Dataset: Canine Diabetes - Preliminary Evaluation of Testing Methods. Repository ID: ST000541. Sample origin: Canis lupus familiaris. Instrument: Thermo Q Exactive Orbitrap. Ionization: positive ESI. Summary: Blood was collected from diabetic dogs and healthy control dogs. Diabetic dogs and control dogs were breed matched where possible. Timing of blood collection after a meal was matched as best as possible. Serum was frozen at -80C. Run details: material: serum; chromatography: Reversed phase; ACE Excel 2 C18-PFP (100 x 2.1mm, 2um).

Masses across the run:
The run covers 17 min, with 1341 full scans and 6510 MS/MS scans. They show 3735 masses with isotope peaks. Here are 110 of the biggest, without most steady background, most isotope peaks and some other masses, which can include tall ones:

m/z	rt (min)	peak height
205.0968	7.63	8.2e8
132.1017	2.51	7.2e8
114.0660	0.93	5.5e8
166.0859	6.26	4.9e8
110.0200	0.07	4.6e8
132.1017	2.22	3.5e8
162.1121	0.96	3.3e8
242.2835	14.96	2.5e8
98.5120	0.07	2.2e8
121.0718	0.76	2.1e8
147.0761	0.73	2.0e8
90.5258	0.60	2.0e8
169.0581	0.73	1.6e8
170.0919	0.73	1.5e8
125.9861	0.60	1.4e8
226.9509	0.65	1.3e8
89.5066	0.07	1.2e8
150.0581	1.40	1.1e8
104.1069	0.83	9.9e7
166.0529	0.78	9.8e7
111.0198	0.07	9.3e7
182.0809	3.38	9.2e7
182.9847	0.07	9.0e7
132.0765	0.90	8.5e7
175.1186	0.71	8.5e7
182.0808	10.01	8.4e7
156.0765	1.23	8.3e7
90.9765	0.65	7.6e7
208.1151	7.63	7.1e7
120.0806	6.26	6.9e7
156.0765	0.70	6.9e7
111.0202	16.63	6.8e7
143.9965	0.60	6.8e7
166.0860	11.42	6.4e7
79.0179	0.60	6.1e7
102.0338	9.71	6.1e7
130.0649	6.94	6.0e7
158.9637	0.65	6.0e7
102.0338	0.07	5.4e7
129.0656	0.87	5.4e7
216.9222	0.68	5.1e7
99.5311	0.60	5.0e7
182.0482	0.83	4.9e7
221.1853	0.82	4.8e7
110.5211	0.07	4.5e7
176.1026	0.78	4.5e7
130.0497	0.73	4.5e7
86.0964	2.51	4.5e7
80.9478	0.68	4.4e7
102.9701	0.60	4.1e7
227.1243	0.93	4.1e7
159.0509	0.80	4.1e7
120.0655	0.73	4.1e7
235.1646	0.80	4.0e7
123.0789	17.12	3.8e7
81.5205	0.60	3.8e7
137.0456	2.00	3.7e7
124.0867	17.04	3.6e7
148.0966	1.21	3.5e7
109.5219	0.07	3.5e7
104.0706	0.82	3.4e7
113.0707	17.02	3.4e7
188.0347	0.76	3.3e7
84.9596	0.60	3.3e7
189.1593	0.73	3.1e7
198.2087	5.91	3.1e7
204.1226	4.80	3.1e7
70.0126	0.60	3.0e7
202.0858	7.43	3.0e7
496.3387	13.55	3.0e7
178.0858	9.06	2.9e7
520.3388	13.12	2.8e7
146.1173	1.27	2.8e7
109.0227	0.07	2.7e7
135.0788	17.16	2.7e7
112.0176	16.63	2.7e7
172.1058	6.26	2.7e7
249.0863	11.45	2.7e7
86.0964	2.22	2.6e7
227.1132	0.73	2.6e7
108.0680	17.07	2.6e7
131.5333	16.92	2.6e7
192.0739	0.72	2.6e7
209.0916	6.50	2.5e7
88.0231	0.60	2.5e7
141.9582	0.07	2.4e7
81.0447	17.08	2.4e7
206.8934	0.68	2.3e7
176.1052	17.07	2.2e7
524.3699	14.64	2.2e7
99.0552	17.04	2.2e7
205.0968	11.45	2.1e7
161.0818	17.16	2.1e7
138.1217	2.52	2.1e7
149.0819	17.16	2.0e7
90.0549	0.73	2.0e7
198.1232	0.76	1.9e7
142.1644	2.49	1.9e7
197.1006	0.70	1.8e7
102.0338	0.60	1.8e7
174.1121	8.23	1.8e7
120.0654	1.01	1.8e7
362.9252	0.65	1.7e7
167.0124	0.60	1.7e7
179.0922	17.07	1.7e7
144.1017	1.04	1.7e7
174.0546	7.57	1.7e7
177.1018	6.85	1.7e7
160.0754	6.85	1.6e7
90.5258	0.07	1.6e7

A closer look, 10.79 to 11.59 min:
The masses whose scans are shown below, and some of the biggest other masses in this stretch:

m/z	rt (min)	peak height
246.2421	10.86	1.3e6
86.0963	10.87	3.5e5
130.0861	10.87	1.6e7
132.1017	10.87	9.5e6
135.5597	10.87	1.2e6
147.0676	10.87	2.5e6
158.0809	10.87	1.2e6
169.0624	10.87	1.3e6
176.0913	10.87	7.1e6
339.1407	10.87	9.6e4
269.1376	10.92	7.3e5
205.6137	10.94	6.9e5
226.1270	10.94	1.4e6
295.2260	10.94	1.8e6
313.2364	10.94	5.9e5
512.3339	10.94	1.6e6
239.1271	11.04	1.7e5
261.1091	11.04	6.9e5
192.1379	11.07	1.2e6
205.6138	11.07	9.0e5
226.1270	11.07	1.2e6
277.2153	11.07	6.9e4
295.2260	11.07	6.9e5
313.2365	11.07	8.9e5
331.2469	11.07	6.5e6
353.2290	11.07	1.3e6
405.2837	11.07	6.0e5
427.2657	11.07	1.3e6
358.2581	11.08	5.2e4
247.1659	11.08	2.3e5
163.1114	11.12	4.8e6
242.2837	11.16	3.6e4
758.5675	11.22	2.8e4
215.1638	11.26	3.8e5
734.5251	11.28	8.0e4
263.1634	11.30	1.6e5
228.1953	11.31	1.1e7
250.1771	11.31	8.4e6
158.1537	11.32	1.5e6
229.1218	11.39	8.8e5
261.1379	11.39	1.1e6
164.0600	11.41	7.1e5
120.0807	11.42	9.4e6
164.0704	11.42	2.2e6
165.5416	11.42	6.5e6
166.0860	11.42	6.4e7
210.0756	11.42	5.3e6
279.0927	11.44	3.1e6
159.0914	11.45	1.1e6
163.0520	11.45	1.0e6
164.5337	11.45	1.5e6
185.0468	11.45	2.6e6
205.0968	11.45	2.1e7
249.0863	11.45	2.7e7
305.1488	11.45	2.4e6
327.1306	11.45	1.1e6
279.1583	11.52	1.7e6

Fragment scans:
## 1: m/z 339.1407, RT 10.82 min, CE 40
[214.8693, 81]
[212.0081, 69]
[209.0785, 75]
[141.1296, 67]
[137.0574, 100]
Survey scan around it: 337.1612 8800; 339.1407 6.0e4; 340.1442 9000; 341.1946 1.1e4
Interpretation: Tentative composition C15H24NaO7+. Much of the strong signal is not assigned to this ion.

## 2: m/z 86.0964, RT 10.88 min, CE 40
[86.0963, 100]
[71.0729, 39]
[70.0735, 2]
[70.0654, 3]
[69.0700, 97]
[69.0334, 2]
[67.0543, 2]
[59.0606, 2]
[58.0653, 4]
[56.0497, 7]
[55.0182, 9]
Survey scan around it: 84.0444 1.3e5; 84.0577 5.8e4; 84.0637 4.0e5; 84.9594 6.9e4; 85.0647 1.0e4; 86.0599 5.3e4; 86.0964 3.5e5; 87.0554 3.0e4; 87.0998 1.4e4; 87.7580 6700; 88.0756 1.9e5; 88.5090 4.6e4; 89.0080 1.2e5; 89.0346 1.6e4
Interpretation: Ion formula C5H12N+; adduct and structure open.
Annotated peaks:
  86.0963 C5H12N+ precursor
  69.0700 C5H9+ (loss of NH3)
  56.0497 C3H6N+ (loss of C2H6)

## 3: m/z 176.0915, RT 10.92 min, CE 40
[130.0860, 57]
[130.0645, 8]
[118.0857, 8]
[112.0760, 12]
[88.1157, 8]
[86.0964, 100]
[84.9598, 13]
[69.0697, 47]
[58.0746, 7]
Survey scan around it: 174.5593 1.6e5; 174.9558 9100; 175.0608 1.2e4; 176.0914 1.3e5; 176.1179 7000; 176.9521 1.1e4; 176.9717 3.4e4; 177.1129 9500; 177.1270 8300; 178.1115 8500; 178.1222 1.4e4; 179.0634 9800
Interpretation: Ion C7H14NO4+, likely [M+H]+ of C7H13NO4; structure open.
Annotated peaks:
  130.0860 C6H12NO2+ (loss of CH2O2)
  118.0857 C5H12NO2+ (loss of C2H2O2)
  112.0760 C6H10NO+ (loss of CH2O2 + H2O)
  86.0964 C5H12N+ (loss of C2H2O4)
  69.0697 C5H9+ (loss of C2H5NO4)

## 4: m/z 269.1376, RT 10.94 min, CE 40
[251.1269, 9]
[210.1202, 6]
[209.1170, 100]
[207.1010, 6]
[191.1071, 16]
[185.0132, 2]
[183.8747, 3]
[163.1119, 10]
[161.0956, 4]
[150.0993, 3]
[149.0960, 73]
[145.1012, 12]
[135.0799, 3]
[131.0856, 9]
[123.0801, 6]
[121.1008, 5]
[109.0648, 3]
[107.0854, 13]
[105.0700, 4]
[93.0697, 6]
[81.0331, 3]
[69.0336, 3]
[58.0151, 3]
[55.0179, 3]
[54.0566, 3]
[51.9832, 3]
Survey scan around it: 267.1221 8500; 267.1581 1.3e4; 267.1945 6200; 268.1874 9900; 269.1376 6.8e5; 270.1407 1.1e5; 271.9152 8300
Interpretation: Ion formula C14H21O5+; adduct and structure open.
Annotated peaks:
  251.1269 C14H19O4+ (loss of H2O)
  209.1170 C12H17O3+ (loss of C2H4O2)
  207.1010 C12H15O3+ (loss of C2H6O2)
  191.1071 C12H15O2+ (loss of C2H6O3)
  163.1119 C11H15O+ (loss of C3H6O4)
  161.0956 C11H13O+ (loss of C3H8O4)
  149.0960 C10H13O+ (loss of C4H8O4)
  145.1012 C11H13+ (loss of C3H8O5)
  131.0856 C10H11+ (loss of C4H10O5)
  123.0801 C8H11O+ (loss of C6H10O4)
  121.1008 C9H13+ (loss of C5H8O5)
  107.0854 C8H11+ (loss of C6H10O5)
  93.0697 C7H9+ (loss of C7H12O5)

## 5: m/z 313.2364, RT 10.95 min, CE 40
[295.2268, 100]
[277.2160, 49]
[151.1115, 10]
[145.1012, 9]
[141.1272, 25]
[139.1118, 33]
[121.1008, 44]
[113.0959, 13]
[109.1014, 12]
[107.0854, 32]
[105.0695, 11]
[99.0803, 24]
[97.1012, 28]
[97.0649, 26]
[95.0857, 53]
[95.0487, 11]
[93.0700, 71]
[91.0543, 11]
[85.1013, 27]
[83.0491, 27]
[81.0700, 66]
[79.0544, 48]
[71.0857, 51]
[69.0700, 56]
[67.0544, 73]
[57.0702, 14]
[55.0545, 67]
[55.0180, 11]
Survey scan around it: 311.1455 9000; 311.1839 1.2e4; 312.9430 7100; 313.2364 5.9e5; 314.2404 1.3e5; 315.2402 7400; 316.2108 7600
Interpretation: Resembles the [M+H-H2O]+ spectrum of 8-hydroxy-8-(3-octyloxiran-2-yl)octanoic acid (CCCCCCCCC1OC1C(O)CCCCCCC(=O)O, m/z 297.2424); the precursor differs by +O. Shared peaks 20, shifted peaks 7. That gives C18H33O4+. The formula is firmer than the structure.
Annotated peaks:
  295.2268 C18H31O3+ (loss of H2O)
  277.2160 C18H29O2+ (loss of 2 H2O)
  151.1115 C10H15O+ (loss of C8H18O3)
  141.1272 C9H17O+ (loss of C9H16O3)
  139.1118 C9H15O+ (loss of C9H18O3)
  121.1008 C9H13+ (loss of C9H20O4)
  113.0959 C7H13O+
  109.1014 C8H13+
  107.0854 C8H11+
  105.0695 C8H9+
  99.0803 C6H11O+
  97.1012 C7H13+
  97.0649 C6H9O+
  95.0857 C7H11+
  95.0487 C6H7O+
  93.0700 C7H9+
  85.1013 C6H13+
  83.0491 C5H7O+
  81.0700 C6H9+
  79.0544 C6H7+
  71.0857 C5H11+
  69.0700 C5H9+
  67.0544 C5H7+
  57.0702 C4H9+
  55.0545 C4H7+

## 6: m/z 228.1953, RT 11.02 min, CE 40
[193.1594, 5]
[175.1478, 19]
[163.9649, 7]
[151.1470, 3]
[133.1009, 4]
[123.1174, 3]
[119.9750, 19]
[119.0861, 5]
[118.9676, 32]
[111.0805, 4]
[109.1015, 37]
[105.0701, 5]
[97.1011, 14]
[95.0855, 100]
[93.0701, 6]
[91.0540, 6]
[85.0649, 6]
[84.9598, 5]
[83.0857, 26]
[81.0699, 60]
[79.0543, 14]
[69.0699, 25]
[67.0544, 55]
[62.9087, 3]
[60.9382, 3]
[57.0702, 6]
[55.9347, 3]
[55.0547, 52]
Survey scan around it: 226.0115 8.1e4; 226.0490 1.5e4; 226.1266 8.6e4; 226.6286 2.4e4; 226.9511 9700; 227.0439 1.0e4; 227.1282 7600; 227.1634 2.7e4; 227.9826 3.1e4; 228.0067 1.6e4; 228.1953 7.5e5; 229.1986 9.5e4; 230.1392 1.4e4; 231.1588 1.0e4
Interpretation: Ion formula C13H26NO2+; adduct and structure open.
Annotated peaks:
  193.1594 C13H21O+ (loss of H2O + NH3)
  175.1478 C13H19+ (loss of 2 H2O + NH3)
  133.1009 C10H13+
  119.0861 C9H11+
  109.1015 C8H13+ (loss of C5H13NO2)
  105.0701 C8H9+
  97.1011 C7H13+ (loss of C6H13NO2)
  95.0855 C7H11+ (loss of C6H15NO2)
  93.0701 C7H9+
  91.0540 C7H7+
  85.0649 C5H9O+ (loss of C8H17NO)
  83.0857 C6H11+ (loss of C7H15NO2)
  81.0699 C6H9+ (loss of C7H17NO2)
  79.0543 C6H7+
  69.0699 C5H9+ (loss of C8H17NO2)
  67.0544 C5H7+ (loss of C8H19NO2)
  57.0702 C4H9+ (loss of C9H17NO2)
  55.0547 C4H7+ (loss of C9H19NO2)

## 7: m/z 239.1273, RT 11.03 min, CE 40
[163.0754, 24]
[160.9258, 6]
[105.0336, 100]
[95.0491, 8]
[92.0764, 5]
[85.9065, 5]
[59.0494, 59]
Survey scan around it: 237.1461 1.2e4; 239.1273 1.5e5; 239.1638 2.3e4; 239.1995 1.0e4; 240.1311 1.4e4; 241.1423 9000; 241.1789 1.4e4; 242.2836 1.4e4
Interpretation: Ion C13H19O4+, likely [M+H]+ of C13H18O4; structure open.
Candidates for C13H18O4 [M+H]+, with the chance of each:
  2-[2-(2-methoxyethoxy)ethoxy]-1-phenylethanone, COCCOCCOCC(=O)c1ccccc1: 0.14
  1-(2-hydroxypropoxy)propan-2-yl benzoate, CC(O)COCC(C)OC(=O)c1ccccc1: 0.09
  none of these: 0.77
Annotated peaks:
  163.0754 C10H11O2+ (loss of C3H8O2)
  105.0336 C7H5O+ (loss of C6H14O3)
  95.0491 C6H7O+ (loss of C7H12O3)
  59.0494 C3H7O+ (loss of C10H12O3)

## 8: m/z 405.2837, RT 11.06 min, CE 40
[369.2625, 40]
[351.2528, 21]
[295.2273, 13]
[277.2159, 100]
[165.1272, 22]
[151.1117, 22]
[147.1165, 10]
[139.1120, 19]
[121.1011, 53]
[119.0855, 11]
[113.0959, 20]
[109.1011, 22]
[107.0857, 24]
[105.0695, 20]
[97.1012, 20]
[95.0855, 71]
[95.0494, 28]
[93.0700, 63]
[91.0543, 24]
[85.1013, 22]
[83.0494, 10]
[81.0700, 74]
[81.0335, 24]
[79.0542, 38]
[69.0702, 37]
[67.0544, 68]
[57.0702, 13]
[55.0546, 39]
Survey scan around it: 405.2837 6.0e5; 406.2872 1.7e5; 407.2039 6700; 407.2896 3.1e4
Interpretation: Ion C21H41O7+, likely [M+H]+ of C21H40O7; structure open.
Annotated peaks:
  369.2625 C21H37O5+ (loss of 2 H2O)
  351.2528 C21H35O4+ (loss of 3 H2O)
  295.2273 C18H31O3+
  277.2159 C18H29O2+
  165.1272 C11H17O+
  151.1117 C10H15O+
  147.1165 C11H15+
  139.1120 C9H15O+
  121.1011 C9H13+
  119.0855 C9H11+
  113.0959 C7H13O+
  109.1011 C8H13+
  107.0857 C8H11+
  105.0695 C8H9+
  97.1012 C7H13+
  95.0855 C7H11+
  95.0494 C6H7O+
  93.0700 C7H9+
  91.0543 C7H7+
  85.1013 C6H13+
  83.0494 C5H7O+
  81.0700 C6H9+
  81.0335 C5H5O+
  79.0542 C6H7+
  69.0702 C5H9+
  67.0544 C5H7+
  57.0702 C4H9+
  55.0546 C4H7+

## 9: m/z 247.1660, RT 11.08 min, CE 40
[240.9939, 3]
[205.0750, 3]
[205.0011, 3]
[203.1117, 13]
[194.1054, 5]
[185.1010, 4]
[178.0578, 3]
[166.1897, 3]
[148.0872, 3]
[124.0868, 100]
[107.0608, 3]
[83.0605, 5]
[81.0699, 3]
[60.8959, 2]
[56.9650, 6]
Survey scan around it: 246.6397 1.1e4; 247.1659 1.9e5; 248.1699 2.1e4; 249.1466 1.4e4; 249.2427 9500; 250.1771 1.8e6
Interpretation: Ion formula C12H19N6+; adduct and structure open.
Annotated peaks:
  124.0868 C6H10N3+ (loss of C6H9N3)
  83.0605 C4H7N2+ (loss of C8H12N4)

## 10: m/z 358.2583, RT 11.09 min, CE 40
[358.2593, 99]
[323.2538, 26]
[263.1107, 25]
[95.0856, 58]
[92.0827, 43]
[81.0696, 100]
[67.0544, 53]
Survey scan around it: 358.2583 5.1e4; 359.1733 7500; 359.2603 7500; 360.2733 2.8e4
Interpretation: Tentative composition C19H36NO5+.
Candidates for C19H32O5 [M+NH4]+, with the chance of each:
  1-(2-hydroxy-5-oxo-2H-furan-3-yl)tridecyl acetate, CCCCCCCCCCCCC(OC(C)=O)C1=CC(=O)OC1O: 0.17
  none of these: 0.83
Annotated peaks:
  358.2593 C19H36NO5+ precursor
  95.0856 C7H11+
  81.0696 C6H9+
  67.0544 C5H7+

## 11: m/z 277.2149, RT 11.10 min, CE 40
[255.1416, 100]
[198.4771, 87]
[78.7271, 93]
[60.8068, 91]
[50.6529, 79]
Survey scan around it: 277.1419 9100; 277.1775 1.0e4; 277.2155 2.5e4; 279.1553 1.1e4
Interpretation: Comes out with scan 8, whose fragments include this mass, so it may be a piece formed before the scan. Going by this scan only: Tentative composition C18H29O2+. May be an in-source fragment. Much of the strong signal is not assigned to this ion.

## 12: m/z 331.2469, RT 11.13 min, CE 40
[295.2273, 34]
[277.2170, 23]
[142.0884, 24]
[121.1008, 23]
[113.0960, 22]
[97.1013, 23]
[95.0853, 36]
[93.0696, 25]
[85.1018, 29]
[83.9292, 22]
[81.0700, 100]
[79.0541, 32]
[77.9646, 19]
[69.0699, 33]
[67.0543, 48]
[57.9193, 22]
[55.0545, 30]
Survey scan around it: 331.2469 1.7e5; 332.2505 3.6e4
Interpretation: Ion C18H35O5+, likely [M+H]+ of C18H34O5; structure open.
Annotated peaks:
  295.2273 C18H31O3+ (loss of 2 H2O)
  277.2170 C18H29O2+ (loss of 3 H2O)
  121.1008 C9H13+
  113.0960 C7H13O+
  97.1013 C7H13+
  95.0853 C7H11+
  93.0696 C7H9+
  85.1018 C6H13+
  81.0700 C6H9+
  79.0541 C6H7+
  69.0699 C5H9+
  67.0543 C5H7+
  55.0545 C4H7+

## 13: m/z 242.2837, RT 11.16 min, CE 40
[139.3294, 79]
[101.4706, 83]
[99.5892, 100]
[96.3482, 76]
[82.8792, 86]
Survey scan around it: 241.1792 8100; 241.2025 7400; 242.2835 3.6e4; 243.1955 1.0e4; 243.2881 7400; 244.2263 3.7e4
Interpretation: Ion formula C16H36N+; adduct and structure open. A better scan would help confirm this. Much of the strong signal is not assigned to this ion.

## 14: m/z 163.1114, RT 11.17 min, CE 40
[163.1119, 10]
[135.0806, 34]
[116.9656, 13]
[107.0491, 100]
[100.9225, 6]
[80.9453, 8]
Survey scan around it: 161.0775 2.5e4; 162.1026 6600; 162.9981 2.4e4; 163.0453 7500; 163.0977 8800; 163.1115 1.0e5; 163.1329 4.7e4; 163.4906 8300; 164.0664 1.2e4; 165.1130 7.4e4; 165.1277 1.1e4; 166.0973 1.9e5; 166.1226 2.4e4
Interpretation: Ion C11H15O+, likely [M+H]+ of C11H14O; structure open.
Annotated peaks:
  163.1119 C11H15O+ precursor
  135.0806 C9H11O+ (loss of C2H4)
  107.0491 C7H7O+ (loss of C4H8)

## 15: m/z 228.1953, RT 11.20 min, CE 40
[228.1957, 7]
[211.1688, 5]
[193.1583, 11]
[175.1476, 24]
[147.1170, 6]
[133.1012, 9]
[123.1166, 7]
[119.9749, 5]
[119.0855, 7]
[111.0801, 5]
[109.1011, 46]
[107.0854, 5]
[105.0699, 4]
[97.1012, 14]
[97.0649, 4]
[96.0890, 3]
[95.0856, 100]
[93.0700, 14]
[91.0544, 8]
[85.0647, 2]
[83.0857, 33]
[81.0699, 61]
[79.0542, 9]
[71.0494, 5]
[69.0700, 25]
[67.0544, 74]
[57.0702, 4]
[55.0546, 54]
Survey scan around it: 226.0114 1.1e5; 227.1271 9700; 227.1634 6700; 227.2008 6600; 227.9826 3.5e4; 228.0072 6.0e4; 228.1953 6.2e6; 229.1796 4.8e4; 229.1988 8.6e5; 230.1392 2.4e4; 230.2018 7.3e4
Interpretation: Ion formula C13H26NO2+; adduct and structure open.
Annotated peaks:
  228.1957 C13H26NO2+ precursor
  211.1688 C13H23O2+ (loss of NH3)
  193.1583 C13H21O+ (loss of H2O + NH3)
  175.1476 C13H19+ (loss of 2 H2O + NH3)
  147.1170 C11H15+
  133.1012 C10H13+
  123.1166 C9H15+ (loss of C4H11NO2)
  119.0855 C9H11+
  111.0801 C7H11O+ (loss of C6H15NO)
  109.1011 C8H13+ (loss of C5H13NO2)
  107.0854 C8H11+
  105.0699 C8H9+
  97.1012 C7H13+ (loss of C6H13NO2)
  97.0649 C6H9O+ (loss of C7H17NO)
  95.0856 C7H11+ (loss of C6H15NO2)
  93.0700 C7H9+
  91.0544 C7H7+
  83.0857 C6H11+ (loss of C7H15NO2)
  81.0699 C6H9+ (loss of C7H17NO2)
  79.0542 C6H7+
  71.0494 C4H7O+ (loss of C9H19NO)
  69.0700 C5H9+ (loss of C8H17NO2)
  67.0544 C5H7+ (loss of C8H19NO2)
  57.0702 C4H9+ (loss of C9H17NO2)
  55.0546 C4H7+ (loss of C9H19NO2)

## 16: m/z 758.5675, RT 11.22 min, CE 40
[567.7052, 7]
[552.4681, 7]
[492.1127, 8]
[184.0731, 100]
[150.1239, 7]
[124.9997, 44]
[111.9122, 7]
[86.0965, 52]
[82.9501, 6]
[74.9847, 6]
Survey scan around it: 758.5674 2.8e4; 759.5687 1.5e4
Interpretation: phosphatidylcholine; PC 34:2; C42H80NO8P; [M+H]+.
Annotated peaks:
  184.0731 C5H15NO4P+
  124.9997 C2H6O4P+
  86.0965 C5H12N+

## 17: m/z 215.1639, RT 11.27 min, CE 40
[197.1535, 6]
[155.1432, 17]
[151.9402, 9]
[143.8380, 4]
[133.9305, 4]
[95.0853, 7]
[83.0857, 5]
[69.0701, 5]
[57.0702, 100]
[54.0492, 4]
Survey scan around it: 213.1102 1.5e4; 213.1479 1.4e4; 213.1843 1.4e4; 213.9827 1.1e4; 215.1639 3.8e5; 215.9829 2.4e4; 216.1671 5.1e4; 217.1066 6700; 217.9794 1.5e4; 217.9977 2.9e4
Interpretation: Ion C12H23O3+, likely [M+H]+ of C12H22O3; structure open.
Annotated peaks:
  197.1535 C12H21O2+ (loss of H2O)
  155.1432 C10H19O+ (loss of C2H4O2)
  95.0853 C7H11+ (loss of C5H12O3)
  83.0857 C6H11+ (loss of C6H12O3)
  69.0701 C5H9+ (loss of C7H14O3)
  57.0702 C4H9+ (loss of C8H14O3)

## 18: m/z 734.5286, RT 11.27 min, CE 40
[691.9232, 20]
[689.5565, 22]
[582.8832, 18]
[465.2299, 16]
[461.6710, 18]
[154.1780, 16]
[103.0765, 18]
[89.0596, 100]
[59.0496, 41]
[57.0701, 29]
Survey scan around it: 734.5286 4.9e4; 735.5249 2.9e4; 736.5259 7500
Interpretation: Not annotated.

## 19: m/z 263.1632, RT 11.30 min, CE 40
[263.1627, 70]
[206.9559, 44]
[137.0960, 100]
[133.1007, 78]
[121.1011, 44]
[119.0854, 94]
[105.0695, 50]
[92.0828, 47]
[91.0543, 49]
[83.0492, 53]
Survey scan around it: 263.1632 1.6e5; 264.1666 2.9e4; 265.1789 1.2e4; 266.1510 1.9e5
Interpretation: Ion formula C16H23O3+; adduct and structure open.
Annotated peaks:
  263.1627 C16H23O3+ precursor
  137.0960 C9H13O+ (loss of C7H10O2)
  133.1007 C10H13+ (loss of C6H10O3)
  121.1011 C9H13+ (loss of C7H10O3)
  119.0854 C9H11+ (loss of C7H12O3)
  105.0695 C8H9+ (loss of C8H14O3)
  91.0543 C7H7+ (loss of C9H16O3)
  83.0492 C5H7O+ (loss of C11H16O2)

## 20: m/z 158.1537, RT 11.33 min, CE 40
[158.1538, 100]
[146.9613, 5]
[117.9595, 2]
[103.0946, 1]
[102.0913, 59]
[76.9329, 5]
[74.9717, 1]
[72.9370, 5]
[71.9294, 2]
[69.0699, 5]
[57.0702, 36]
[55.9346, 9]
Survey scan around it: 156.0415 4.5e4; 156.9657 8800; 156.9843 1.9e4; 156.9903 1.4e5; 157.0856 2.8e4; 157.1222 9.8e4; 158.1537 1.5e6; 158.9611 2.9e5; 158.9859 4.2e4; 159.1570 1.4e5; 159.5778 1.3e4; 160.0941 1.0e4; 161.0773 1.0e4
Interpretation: Ion C9H20NO+, likely [M+H]+ of C9H19NO; structure open.
Annotated peaks:
  158.1538 C9H20NO+ precursor
  102.0913 C5H12NO+ (loss of C4H8)
  69.0699 C5H9+ (loss of C4H11NO)
  57.0702 C4H9+ (loss of C5H11NO)

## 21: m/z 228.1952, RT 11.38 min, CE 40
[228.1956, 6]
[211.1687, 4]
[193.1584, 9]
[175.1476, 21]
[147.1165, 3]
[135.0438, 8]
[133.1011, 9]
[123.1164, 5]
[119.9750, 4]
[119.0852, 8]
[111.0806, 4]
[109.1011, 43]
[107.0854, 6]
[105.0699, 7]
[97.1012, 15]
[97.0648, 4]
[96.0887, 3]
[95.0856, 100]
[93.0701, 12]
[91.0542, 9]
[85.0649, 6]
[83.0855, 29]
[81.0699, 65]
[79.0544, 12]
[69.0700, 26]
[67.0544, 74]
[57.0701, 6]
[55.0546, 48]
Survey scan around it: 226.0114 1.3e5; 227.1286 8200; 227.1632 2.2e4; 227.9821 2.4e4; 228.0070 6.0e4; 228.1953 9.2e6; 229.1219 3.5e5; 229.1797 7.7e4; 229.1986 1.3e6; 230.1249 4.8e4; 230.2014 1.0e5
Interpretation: Ion formula C13H26NO2+; adduct and structure open.
Annotated peaks:
  228.1956 C13H26NO2+ precursor
  211.1687 C13H23O2+ (loss of NH3)
  193.1584 C13H21O+ (loss of H2O + NH3)
  175.1476 C13H19+ (loss of 2 H2O + NH3)
  133.1011 C10H13+
  123.1164 C9H15+ (loss of C4H11NO2)
  119.0852 C9H11+
  111.0806 C7H11O+ (loss of C6H15NO)
  109.1011 C8H13+ (loss of C5H13NO2)
  107.0854 C8H11+
  105.0699 C8H9+
  97.1012 C7H13+ (loss of C6H13NO2)
  97.0648 C6H9O+ (loss of C7H17NO)
  95.0856 C7H11+ (loss of C6H15NO2)
  93.0701 C7H9+
  91.0542 C7H7+
  85.0649 C5H9O+ (loss of C8H17NO)
  83.0855 C6H11+ (loss of C7H15NO2)
  81.0699 C6H9+ (loss of C7H17NO2)
  79.0544 C6H7+
  69.0700 C5H9+ (loss of C8H17NO2)
  67.0544 C5H7+ (loss of C8H19NO2)
  57.0701 C4H9+ (loss of C9H17NO2)
  55.0546 C4H7+ (loss of C9H19NO2)

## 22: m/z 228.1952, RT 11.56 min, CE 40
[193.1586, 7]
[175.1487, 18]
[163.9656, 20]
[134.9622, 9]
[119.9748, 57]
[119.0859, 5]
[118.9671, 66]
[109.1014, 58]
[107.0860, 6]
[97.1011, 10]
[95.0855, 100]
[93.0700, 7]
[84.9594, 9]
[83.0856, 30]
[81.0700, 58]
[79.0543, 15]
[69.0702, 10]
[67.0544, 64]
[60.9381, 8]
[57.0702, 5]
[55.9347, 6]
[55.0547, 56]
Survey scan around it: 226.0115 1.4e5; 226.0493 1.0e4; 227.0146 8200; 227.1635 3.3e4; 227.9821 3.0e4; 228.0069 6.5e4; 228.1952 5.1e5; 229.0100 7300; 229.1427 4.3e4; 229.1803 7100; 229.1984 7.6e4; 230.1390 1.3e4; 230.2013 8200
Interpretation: Ion formula C13H26NO2+; adduct and structure open.
Annotated peaks:
  193.1586 C13H21O+ (loss of H2O + NH3)
  175.1487 C13H19+ (loss of 2 H2O + NH3)
  119.0859 C9H11+
  109.1014 C8H13+ (loss of C5H13NO2)
  107.0860 C8H11+
  97.1011 C7H13+ (loss of C6H13NO2)
  95.0855 C7H11+ (loss of C6H15NO2)
  93.0700 C7H9+
  83.0856 C6H11+ (loss of C7H15NO2)
  81.0700 C6H9+ (loss of C7H17NO2)
  79.0543 C6H7+
  69.0702 C5H9+ (loss of C8H17NO2)
  67.0544 C5H7+ (loss of C8H19NO2)
  57.0702 C4H9+ (loss of C9H17NO2)
  55.0547 C4H7+ (loss of C9H19NO2)

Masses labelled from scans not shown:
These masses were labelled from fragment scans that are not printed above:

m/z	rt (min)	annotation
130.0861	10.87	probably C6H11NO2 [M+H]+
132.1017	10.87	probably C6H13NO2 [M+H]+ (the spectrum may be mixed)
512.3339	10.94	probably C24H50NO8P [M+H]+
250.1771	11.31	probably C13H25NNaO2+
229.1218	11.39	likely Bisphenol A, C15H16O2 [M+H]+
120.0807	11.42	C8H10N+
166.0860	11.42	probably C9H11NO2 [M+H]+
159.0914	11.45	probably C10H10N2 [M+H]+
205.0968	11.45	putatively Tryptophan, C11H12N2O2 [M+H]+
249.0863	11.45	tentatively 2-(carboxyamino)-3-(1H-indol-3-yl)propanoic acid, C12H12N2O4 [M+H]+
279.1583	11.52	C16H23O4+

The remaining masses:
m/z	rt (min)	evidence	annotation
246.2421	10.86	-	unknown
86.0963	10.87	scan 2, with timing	C5H12N+, probably an in-source fragment of the molecule that gives 176.0913 (C7H13NO4)
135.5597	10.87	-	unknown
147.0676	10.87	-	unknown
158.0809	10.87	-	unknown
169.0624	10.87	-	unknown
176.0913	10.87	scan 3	probably C7H13NO4 [M+H]+
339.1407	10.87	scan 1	tentatively C15H24NaO7+ (the spectrum may be mixed)
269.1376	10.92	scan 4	C14H21O5+
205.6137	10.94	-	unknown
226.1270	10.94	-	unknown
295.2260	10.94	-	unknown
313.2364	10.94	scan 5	C18H33O4+
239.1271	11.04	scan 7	probably C13H18O4 [M+H]+
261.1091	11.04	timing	probably [M+Na]+ of the molecule that gives 239.1271 (C13H18O4)
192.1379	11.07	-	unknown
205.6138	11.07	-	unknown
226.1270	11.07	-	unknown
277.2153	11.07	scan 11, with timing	C18H29O2+, probably an in-source fragment of the molecule that gives 405.2837 (C21H40O7)
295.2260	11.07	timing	probably [M+H-2H2O]+ of the molecule that gives 331.2469 (C18H34O5)
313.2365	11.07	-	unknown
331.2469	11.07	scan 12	probably C18H34O5 [M+H]+
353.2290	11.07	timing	probably [M+Na]+ of the molecule that gives 331.2469 (C18H34O5)
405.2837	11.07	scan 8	probably C21H40O7 [M+H]+
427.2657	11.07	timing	probably [M+Na]+ of the molecule that gives 405.2837 (C21H40O7)
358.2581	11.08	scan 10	tentatively C19H36NO5+
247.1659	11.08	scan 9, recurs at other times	C12H19N6+ (perhaps background, or a peak's tail)
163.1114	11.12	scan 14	probably C11H14O [M+H]+
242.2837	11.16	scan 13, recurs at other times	probably C16H36N+ (the spectrum may be mixed) (perhaps background, or a peak's tail)
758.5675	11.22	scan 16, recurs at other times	PC 34:2, C42H80NO8P [M+H]+ (perhaps background, or a peak's tail)
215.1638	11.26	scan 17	probably C12H22O3 [M+H]+
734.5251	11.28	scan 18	unknown
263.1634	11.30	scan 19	C16H23O3+
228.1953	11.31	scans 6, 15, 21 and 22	C13H26NO2+
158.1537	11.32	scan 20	probably C9H19NO [M+H]+
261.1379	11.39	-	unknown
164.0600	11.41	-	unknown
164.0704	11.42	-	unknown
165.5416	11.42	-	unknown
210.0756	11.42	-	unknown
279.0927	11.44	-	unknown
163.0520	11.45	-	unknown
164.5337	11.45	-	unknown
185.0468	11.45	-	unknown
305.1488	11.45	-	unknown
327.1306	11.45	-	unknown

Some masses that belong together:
- At 10.87 min, 2 masses probably come from one molecule, C7H13NO4: 176.0913 [M+H]+ and 86.0963 fragment.
- At 11.04 min, 2 masses probably come from one molecule, C13H18O4: 239.1271 [M+H]+ and 261.1091 [M+Na]+.
- At 11.07 min, 3 masses probably come from one molecule, C18H34O5: 331.2469 [M+H]+, 353.2290 [M+Na]+ and 295.2260 [M+H-2H2O]+.
- At 11.07 min, 3 masses probably come from one molecule, C21H40O7: 405.2837 [M+H]+, 427.2657 [M+Na]+ and 277.2153 fragment.